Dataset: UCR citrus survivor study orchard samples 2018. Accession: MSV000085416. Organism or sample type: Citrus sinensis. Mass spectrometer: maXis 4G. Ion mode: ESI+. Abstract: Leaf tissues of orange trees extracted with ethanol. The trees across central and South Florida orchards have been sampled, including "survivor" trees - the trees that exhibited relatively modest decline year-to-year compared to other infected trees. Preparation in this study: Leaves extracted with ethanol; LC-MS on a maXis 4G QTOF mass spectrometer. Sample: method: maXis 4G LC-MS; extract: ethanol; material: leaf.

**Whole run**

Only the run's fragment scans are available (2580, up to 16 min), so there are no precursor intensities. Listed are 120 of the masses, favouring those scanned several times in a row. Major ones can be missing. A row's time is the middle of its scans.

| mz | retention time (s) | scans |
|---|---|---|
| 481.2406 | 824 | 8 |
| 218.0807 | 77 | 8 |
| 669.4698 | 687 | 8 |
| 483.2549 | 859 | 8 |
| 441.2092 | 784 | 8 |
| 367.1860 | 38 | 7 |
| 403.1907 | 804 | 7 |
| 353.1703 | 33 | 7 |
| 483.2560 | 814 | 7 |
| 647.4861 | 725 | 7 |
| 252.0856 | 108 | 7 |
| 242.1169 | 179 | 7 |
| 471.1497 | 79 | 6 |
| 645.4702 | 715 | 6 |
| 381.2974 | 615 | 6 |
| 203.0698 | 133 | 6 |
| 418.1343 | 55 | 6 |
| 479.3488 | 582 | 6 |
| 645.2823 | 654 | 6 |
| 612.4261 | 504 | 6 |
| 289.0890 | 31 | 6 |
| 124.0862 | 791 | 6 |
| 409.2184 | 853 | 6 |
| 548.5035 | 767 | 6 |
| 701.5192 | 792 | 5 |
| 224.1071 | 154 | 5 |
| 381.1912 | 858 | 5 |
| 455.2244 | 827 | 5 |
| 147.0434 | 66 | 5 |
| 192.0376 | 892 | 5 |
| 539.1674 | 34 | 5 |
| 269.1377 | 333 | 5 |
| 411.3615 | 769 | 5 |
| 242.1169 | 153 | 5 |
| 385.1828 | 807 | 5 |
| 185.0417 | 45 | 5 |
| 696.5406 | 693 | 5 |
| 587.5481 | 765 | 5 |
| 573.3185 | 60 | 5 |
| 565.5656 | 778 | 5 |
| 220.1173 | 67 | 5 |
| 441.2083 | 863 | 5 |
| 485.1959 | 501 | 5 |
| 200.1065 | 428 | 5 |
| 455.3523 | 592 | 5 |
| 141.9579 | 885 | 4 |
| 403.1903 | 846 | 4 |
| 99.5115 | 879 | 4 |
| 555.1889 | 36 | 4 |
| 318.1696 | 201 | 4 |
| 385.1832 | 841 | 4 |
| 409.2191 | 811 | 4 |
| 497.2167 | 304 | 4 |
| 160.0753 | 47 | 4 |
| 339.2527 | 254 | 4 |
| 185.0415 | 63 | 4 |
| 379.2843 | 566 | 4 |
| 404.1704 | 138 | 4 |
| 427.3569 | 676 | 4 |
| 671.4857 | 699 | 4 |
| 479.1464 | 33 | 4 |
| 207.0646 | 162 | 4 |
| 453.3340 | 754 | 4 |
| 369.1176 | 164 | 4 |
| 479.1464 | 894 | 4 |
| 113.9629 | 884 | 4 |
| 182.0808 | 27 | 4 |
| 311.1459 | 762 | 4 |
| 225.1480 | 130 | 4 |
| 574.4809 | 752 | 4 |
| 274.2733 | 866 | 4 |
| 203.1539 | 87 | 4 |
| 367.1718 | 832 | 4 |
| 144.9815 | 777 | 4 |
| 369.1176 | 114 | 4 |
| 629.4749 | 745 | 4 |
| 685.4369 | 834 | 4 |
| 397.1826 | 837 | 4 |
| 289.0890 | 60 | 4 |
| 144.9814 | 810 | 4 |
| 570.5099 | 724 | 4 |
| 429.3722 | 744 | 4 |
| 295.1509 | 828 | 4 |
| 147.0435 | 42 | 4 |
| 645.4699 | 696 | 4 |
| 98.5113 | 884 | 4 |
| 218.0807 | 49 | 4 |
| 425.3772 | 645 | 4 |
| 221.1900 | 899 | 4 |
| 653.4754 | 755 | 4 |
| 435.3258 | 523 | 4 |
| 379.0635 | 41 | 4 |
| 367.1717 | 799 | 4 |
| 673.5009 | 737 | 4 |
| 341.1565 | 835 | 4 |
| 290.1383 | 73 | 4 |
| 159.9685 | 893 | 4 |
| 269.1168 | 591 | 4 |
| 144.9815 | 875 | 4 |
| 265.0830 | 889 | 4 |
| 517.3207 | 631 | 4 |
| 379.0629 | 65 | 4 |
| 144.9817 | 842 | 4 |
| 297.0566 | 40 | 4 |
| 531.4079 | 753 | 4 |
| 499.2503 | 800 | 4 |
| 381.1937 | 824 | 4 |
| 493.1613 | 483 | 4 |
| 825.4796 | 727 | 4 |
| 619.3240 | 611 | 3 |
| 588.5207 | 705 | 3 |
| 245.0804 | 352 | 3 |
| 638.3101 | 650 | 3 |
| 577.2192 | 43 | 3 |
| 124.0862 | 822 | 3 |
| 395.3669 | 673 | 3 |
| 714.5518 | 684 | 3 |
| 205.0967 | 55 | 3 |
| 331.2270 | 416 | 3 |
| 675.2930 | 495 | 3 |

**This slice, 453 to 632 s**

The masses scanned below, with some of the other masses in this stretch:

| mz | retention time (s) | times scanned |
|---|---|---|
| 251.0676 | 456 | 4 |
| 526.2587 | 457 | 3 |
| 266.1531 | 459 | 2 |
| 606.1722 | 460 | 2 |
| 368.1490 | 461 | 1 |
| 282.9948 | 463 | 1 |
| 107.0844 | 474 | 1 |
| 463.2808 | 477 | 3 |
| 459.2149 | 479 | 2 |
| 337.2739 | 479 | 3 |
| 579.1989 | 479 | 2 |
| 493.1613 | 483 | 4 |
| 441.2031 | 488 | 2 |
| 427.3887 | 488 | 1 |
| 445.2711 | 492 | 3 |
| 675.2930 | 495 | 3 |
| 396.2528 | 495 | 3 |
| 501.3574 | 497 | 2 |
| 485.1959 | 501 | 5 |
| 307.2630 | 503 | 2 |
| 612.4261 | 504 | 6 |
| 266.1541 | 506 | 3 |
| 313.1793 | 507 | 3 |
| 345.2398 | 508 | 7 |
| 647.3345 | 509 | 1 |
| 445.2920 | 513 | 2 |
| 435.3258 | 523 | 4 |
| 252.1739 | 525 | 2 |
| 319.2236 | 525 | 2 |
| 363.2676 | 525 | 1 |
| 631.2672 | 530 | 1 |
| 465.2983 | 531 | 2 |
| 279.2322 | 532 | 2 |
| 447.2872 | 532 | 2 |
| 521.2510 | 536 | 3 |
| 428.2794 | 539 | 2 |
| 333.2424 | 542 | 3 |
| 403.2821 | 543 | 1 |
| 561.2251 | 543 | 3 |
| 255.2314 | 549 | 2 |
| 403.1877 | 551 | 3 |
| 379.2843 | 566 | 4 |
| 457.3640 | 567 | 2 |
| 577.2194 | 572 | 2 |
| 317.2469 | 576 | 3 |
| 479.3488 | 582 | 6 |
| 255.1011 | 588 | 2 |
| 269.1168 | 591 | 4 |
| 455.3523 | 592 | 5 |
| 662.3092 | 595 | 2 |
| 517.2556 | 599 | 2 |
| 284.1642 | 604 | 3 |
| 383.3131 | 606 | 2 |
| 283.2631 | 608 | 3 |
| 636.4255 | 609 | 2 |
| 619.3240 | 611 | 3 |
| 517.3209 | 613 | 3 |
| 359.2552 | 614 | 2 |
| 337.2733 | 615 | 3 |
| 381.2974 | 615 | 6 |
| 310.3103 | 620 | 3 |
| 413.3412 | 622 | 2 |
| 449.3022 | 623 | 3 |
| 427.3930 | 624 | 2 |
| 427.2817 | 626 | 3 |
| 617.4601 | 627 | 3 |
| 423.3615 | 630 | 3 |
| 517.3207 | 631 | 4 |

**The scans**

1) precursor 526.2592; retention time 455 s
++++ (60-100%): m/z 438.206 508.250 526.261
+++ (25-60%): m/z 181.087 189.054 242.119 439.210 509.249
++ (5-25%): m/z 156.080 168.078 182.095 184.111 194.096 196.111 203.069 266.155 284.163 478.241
Small ions: 156.080 C11H10N+.

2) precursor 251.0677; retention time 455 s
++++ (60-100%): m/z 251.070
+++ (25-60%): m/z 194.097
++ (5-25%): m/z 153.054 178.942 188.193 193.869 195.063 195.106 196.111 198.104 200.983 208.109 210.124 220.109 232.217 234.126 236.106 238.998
Not annotated.

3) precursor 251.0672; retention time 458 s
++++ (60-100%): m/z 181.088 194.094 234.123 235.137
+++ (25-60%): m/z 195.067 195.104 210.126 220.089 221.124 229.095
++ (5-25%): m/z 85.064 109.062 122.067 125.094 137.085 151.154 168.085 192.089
No confident match or formula.

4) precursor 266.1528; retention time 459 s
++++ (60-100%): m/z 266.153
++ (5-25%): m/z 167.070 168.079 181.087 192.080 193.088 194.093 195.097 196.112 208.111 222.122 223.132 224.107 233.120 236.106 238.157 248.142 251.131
C18H20NO+; most likely C18H19NO as [M+H]+. No structure assigned. Estimated probability 0.86.
Peak assignments:
  266.153 C18H20NO+ precursor
  248.142 C18H18N+ (loss of H2O)
  238.157 C17H20N+ (loss of CO)
  236.106 C16H14NO+ (loss of C2H6)
  233.120 C17H15N+•
  224.107 C15H14NO+ (loss of C3H6)
  208.111 C15H14N+ (loss of C3H6O)
  193.088 C14H11N+•
  192.080 C14H10N+ (loss of C4H10O)
  181.087 C13H11N+•
  168.079 C12H10N+ (loss of C6H10O)

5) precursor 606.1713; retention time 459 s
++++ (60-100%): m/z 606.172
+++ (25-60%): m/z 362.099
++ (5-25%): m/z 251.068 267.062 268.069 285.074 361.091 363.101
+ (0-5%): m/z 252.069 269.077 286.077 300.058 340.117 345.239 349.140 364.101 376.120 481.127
[M+Na]+ of C33H29NO9; a weak lead is Cn1c2c(OC3c4c(ccc5ccc(=O)oc45)OC(C)(C)C3O)c(O)ccc2c(=O)c2c(O)cc3c(c21)C=CC(C)(C)O3 or something close to it. Estimated probability 0.51. Class: Quinolines and derivatives.
Ranked candidates for C33H29NO9 [M+Na]+:
  Cn1c2c(OC3c4c(ccc5ccc(=O)oc45)OC(C)(C)C3O)c(O)ccc2c(=O)c2c(O)cc3c(c21)C=CC(C)(C)O3: 0.18
  not listed: 0.82
Peak assignments:
  606.172 C33H29NNaO9+ precursor
  364.101 C17H18NO8+
  361.091 C18H17O8+
  340.117 C19H18NO5+
  285.074 C16H13O5+
  269.077 C14H14NaO4+
  268.069 C14H13NaO4+•
  267.062 C14H12NaO4+
  251.068 C16H11O3+

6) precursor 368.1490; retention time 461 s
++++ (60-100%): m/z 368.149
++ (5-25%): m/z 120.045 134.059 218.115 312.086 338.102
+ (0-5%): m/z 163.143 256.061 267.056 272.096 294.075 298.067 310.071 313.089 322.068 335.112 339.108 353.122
C21H22NO5+; most likely C21H21NO5 as [M+H]+. No structure assigned.

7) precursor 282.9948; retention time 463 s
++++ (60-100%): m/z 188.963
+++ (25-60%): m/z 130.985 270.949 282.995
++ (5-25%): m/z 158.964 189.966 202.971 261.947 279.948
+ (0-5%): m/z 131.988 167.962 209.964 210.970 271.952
Likely inorganic or metal-containing ion. Estimated probability 0.80.

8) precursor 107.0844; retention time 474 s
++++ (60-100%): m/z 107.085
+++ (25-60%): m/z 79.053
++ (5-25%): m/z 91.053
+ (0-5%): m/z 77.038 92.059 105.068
Neutral losses: C2H4 to 79.053. Small ions: 91.053 C7H7+, 79.053 C6H7+.

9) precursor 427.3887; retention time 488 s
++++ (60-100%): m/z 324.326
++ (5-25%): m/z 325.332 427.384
[M+H]+ of C25H50N2O3; a weak lead is carboxymethyl-dimethyl-[3-(octadecanoylamino)propyl]azanium, CCCCCCCCCCCCCCCCCC(=O)NCCC[N+](C)(C)CC(=O)[O-] or something close to it. Estimated probability 0.69.
Peak assignments:
  427.384 C25H51N2O3+ precursor
  324.326 C21H42NO+

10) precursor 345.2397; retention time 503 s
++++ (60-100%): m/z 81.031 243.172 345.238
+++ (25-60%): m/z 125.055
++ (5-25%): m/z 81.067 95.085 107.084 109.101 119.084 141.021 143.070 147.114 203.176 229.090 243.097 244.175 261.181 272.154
C20H34NaO3+; most likely C20H34O3 as [M+Na]+. No structure assigned. Estimated probability 0.81.
Ranked candidates for C20H34O3 [M+Na]+:
  CC(C)CC(=O)OC1CC2(C)OC(C)(C)C1CC1C(C)CCC12: 0.11
  CC1=CCC2(C)CCC(O)(C(C)C)C2C(OC(=O)CC(C)C)C1: 0.05
  CCC(C)C(=O)OC(C)(C)C12CC3CC(C1)C(C(C)(C)O)(C3)C2: 0.04
  not listed: 0.80
Peak assignments:
  345.238 C20H34NaO3+ precursor
  261.181 C15H26NaO2+ (loss of C5H8O)
  243.172 C15H24NaO+
  143.070 C7H11O3+
  119.084 C9H11+
  109.101 C8H13+
  107.084 C8H11+
  95.085 C7H11+
  81.031 C3H6NaO+

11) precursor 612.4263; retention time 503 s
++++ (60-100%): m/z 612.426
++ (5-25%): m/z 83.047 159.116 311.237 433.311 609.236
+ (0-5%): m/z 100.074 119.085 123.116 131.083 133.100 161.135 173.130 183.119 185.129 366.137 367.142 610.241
Best ion formula, uncertain: C37H58NO6+. This scan alone may not settle the call.

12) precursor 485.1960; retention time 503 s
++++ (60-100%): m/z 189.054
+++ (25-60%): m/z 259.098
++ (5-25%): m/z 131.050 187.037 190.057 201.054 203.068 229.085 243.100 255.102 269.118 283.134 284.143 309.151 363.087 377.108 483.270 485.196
Best ion formula, uncertain: C30H29O6+. This scan alone may not settle the call. Estimated probability 0.78.
Ranked candidates for C30H28O6 [M+H]+:
  C=C(C)C1C(c2cc3ccc(=O)oc3cc2OC)C=C(C)CC1c1cc2ccc(=O)oc2cc1OC: 0.06
  C=C(C)C1C(c2c(OC)ccc3ccc(=O)oc23)C=C(C)CC1c1c(OC)ccc2ccc(=O)oc12: 0.04
  COc1ccc2ccc(=O)oc2c1C=CC1(C)CCC(C)=CC1c1c(OC)ccc2ccc(=O)oc12: 0.03
  not listed: 0.87
Peak assignments:
  485.196 C30H29O6+ precursor
  243.100 C15H15O3+
  229.085 C14H13O3+
  203.068 C12H11O3+
  201.054 C12H9O3+
  189.054 C11H9O3+

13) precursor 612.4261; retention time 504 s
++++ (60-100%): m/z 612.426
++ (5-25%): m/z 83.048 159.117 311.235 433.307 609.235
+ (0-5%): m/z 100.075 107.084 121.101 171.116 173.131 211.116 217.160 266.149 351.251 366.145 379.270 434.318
Best ion formula, uncertain: C37H58NO6+. This scan alone may not settle the call. Estimated probability 0.76.
Peak assignments:
  612.426 C37H58NO6+ precursor
  433.307 C30H41O2+
  379.270 C22H37NO4+•
  351.251 C21H35O4+
  311.235 C22H31O+
  266.149 C15H22O4+•
  211.116 C8H19O6+
  173.131 C13H17+
  171.116 C13H15+
  121.101 C9H13+
  100.075 C5H10NO+
  83.048 C5H7O+

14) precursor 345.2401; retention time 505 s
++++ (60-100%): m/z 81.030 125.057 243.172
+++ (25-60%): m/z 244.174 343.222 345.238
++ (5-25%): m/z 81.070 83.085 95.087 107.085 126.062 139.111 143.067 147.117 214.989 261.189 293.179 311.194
Best ion formula, uncertain: C20H34NaO3+. This scan alone may not settle the call.

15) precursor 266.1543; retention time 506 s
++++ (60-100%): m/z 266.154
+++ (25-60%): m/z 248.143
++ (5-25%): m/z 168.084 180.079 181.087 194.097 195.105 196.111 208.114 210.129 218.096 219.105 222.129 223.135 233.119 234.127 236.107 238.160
Composition C18H20NO+; not identified further. This scan alone may not settle the call.

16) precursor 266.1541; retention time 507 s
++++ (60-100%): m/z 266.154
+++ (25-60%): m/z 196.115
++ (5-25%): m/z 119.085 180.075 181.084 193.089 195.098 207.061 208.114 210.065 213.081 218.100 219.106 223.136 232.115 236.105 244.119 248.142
Neutral losses: H2O to 248.142. Small ions: 119.085 C9H11+.

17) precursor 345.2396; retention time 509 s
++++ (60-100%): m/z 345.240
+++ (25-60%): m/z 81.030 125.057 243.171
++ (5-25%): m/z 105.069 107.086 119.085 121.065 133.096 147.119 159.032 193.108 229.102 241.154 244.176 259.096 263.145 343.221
Best ion formula, uncertain: C20H34NaO3+. Estimated probability 0.84.
Peak assignments:
  345.240 C20H34NaO3+ precursor
  243.171 C15H24NaO+
  241.154 C15H22NaO+
  125.057 C5H10NaO2+
  119.085 C9H11+
  107.086 C8H11+
  105.069 C8H9+
  81.030 C3H6NaO+

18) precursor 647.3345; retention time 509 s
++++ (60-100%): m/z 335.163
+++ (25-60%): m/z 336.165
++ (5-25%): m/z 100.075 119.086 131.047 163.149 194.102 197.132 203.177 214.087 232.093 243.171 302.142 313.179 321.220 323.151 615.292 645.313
C40H48NaO6+; most likely C20H24O3 as [2M+Na]+. No structure assigned. This ion alone may not settle the call. Estimated probability 0.86.
Peak assignments:
  335.163 C22H23O3+
  321.220 C23H29O+
  313.179 C20H25O3+
  243.171 C15H24NaO+
  197.132 C15H17+
  131.047 C7H8NaO+

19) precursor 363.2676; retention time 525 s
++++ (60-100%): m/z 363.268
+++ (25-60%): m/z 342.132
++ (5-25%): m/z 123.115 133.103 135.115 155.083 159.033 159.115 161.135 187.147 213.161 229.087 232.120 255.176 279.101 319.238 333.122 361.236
Small ions: 135.115 C10H15+, 123.115 C9H15+.

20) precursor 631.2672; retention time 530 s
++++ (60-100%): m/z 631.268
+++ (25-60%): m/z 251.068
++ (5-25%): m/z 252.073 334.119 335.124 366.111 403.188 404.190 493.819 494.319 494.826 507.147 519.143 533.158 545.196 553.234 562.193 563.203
Neutral losses: C5H8 to 563.203.

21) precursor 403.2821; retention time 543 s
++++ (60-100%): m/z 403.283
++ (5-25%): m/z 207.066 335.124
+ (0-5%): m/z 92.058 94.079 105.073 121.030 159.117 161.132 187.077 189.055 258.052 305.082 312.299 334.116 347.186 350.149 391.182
Small ions: 161.132 C12H17+.

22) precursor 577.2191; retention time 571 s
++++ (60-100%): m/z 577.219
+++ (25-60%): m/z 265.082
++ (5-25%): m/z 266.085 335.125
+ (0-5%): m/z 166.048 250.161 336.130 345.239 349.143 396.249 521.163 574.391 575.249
C34H34NaO7+; most likely C34H34O7 as [M+Na]+. No structure assigned. Estimated probability 0.96.
Ranked candidates for C34H34O7 [M+Na]+:
  C=CC(C)(C)c1c2c3c(c4ccc(=O)oc14)OC(C)(C=Cc1c(OC)ccc4ccc(=O)oc14)CC3CC(C)(C)O2: 0.12
  C=CC(C)(C)c1c2c3c(c4ccc(=O)oc14)OC(C)(C=Cc1cc4ccc(=O)oc4cc1OC)CC3CC(C)(C)O2 (in silico): 0.07
  not listed: 0.81
Peak assignments:
  577.219 C34H34NaO7+ precursor
  349.143 C22H21O4+
  265.082 C15H14NaO3+

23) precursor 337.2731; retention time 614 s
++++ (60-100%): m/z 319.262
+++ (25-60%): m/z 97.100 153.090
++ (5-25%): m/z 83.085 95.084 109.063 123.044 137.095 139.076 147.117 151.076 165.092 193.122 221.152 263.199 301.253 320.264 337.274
Composition C21H37O3+; not identified further. Estimated probability 0.99.
Ranked candidates for C21H36O3 [M+H]+:
  Pregnanetriol, CC(O)C1(O)CCC2C3CCC4CC(O)CCC4(C)C3CCC21C: 0.25
  Linderanolide, C=C1OC(=O)C(=CCCCCCCCCCCCCCCC)C1O: 0.10
  3-hexadec-15-enylidene-4-hydroxy-5-methyloxolan-2-one, C=CCCCCCCCCCCCCCC=C1C(=O)OC(C)C1O: 0.04
  not listed: 0.61
Peak assignments:
  337.274 C21H37O3+ precursor
  319.262 C21H35O2+ (loss of H2O)
  263.199 C17H27O2+ (loss of C4H10O)
  221.152 C14H21O2+
  193.122 C12H17O2+
  153.090 C9H13O2+
  137.095 C9H13O+
  123.044 C7H7O2+
  83.085 C6H11+

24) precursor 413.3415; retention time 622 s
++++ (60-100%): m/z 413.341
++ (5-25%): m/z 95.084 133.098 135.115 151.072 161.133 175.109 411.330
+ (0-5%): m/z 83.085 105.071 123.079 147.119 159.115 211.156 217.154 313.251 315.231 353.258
Composition C28H45O2+; not identified further. This scan alone may not settle the call.

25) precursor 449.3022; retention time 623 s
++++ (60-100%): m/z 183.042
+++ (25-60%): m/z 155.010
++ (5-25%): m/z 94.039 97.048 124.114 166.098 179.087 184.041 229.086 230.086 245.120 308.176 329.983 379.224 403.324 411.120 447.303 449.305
Small ions: 94.039 C4H4N3+.

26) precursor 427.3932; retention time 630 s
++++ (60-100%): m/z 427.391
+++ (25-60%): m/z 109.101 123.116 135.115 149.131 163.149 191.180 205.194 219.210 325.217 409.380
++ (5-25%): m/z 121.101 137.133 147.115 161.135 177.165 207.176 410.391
Composition C30H51O+; not identified further. This scan alone may not settle the call.

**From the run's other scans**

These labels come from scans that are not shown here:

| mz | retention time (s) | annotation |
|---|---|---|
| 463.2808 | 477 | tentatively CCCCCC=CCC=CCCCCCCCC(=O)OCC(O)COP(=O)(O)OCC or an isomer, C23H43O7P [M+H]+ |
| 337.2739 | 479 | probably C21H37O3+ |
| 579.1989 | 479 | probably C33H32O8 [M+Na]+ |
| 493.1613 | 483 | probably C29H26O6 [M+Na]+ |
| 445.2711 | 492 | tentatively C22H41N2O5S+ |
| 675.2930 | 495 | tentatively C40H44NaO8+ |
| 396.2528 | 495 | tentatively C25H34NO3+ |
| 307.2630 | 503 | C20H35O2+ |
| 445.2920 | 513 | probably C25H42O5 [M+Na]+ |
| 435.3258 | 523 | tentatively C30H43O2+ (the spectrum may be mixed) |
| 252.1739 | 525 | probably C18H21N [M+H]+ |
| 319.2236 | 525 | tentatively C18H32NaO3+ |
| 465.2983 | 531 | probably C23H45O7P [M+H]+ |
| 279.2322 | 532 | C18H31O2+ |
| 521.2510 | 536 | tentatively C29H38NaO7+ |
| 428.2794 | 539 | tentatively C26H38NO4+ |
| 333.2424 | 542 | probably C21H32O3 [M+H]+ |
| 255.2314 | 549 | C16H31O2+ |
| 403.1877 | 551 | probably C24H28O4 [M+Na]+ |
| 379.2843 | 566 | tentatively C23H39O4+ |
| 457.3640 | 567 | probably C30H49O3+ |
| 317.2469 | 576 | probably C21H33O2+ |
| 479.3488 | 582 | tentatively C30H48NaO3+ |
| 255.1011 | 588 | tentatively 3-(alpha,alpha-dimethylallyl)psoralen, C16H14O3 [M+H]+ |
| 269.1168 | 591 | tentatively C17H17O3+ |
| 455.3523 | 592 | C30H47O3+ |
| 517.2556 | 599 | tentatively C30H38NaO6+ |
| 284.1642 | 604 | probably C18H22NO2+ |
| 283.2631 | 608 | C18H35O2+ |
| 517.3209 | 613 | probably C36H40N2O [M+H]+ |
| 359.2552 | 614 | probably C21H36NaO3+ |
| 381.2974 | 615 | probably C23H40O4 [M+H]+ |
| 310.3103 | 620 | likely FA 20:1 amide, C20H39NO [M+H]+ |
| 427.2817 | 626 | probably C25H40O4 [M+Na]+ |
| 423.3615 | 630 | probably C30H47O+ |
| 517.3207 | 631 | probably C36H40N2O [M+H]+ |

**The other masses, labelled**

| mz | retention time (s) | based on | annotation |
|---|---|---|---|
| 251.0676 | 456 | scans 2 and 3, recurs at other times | not assigned (perhaps background, or a peak's tail) |
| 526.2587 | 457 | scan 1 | not assigned |
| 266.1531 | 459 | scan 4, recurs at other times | probably C18H19NO [M+H]+ (perhaps background, or a peak's tail) |
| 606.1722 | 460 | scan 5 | tentatively Cn1c2c(OC3c4c(ccc5ccc(=O)oc45)OC(C)(C)C3O)c(O)ccc2c(=O)c2c(O)cc3c(c21)C=CC(C)(C)O3 or an isomer, C33H29NO9 [M+Na]+ |
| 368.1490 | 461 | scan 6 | probably C21H21NO5 [M+H]+ |
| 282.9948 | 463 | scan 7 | probably an inorganic or metal-containing ion |
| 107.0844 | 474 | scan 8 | not assigned |
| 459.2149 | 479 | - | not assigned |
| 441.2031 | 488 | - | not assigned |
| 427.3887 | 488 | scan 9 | tentatively carboxymethyl-dimethyl-[3-(octadecanoylamino)propyl]azanium or an isomer, C25H50N2O3 [M+H]+, usually a lab contaminant |
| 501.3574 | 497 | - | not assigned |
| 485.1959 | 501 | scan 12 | tentatively C30H29O6+ |
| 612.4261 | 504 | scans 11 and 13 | tentatively C37H58NO6+ |
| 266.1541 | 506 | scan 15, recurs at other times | probably C18H20NO+ (perhaps background, or a peak's tail) |
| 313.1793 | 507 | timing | probably [M+H]+ of the molecule that gives 647.3345 (C20H24O3) |
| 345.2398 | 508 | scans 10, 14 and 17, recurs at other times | probably C20H34O3 [M+Na]+ (perhaps background, or a peak's tail) |
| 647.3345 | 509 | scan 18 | probably C20H24O3 [2M+Na]+ |
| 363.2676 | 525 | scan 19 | not assigned |
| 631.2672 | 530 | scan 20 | not assigned |
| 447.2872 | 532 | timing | probably [M+H-H2O]+ of the molecule that gives 465.2983 (C23H45O7P) |
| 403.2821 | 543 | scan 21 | not assigned |
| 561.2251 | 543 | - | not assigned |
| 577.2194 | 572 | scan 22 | probably C34H34O7 [M+Na]+ |
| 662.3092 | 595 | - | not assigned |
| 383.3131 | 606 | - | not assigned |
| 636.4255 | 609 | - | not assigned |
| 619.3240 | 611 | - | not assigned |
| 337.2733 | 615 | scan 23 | C21H37O3+ |
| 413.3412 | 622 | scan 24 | probably C28H45O2+ |
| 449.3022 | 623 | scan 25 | not assigned |
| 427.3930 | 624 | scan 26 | probably C30H51O+ |
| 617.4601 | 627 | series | likely an ethoxylated polymer, one of a series with steps of C2H4O |

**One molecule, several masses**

- At 509 s, 2 masses probably come from one molecule, C20H24O3: 647.3345 [2M+Na]+ and 313.1793 [M+H]+.
- At 531 s, 2 masses probably come from one molecule, C23H45O7P: 465.2983 [M+H]+ and 447.2872 [M+H-H2O]+.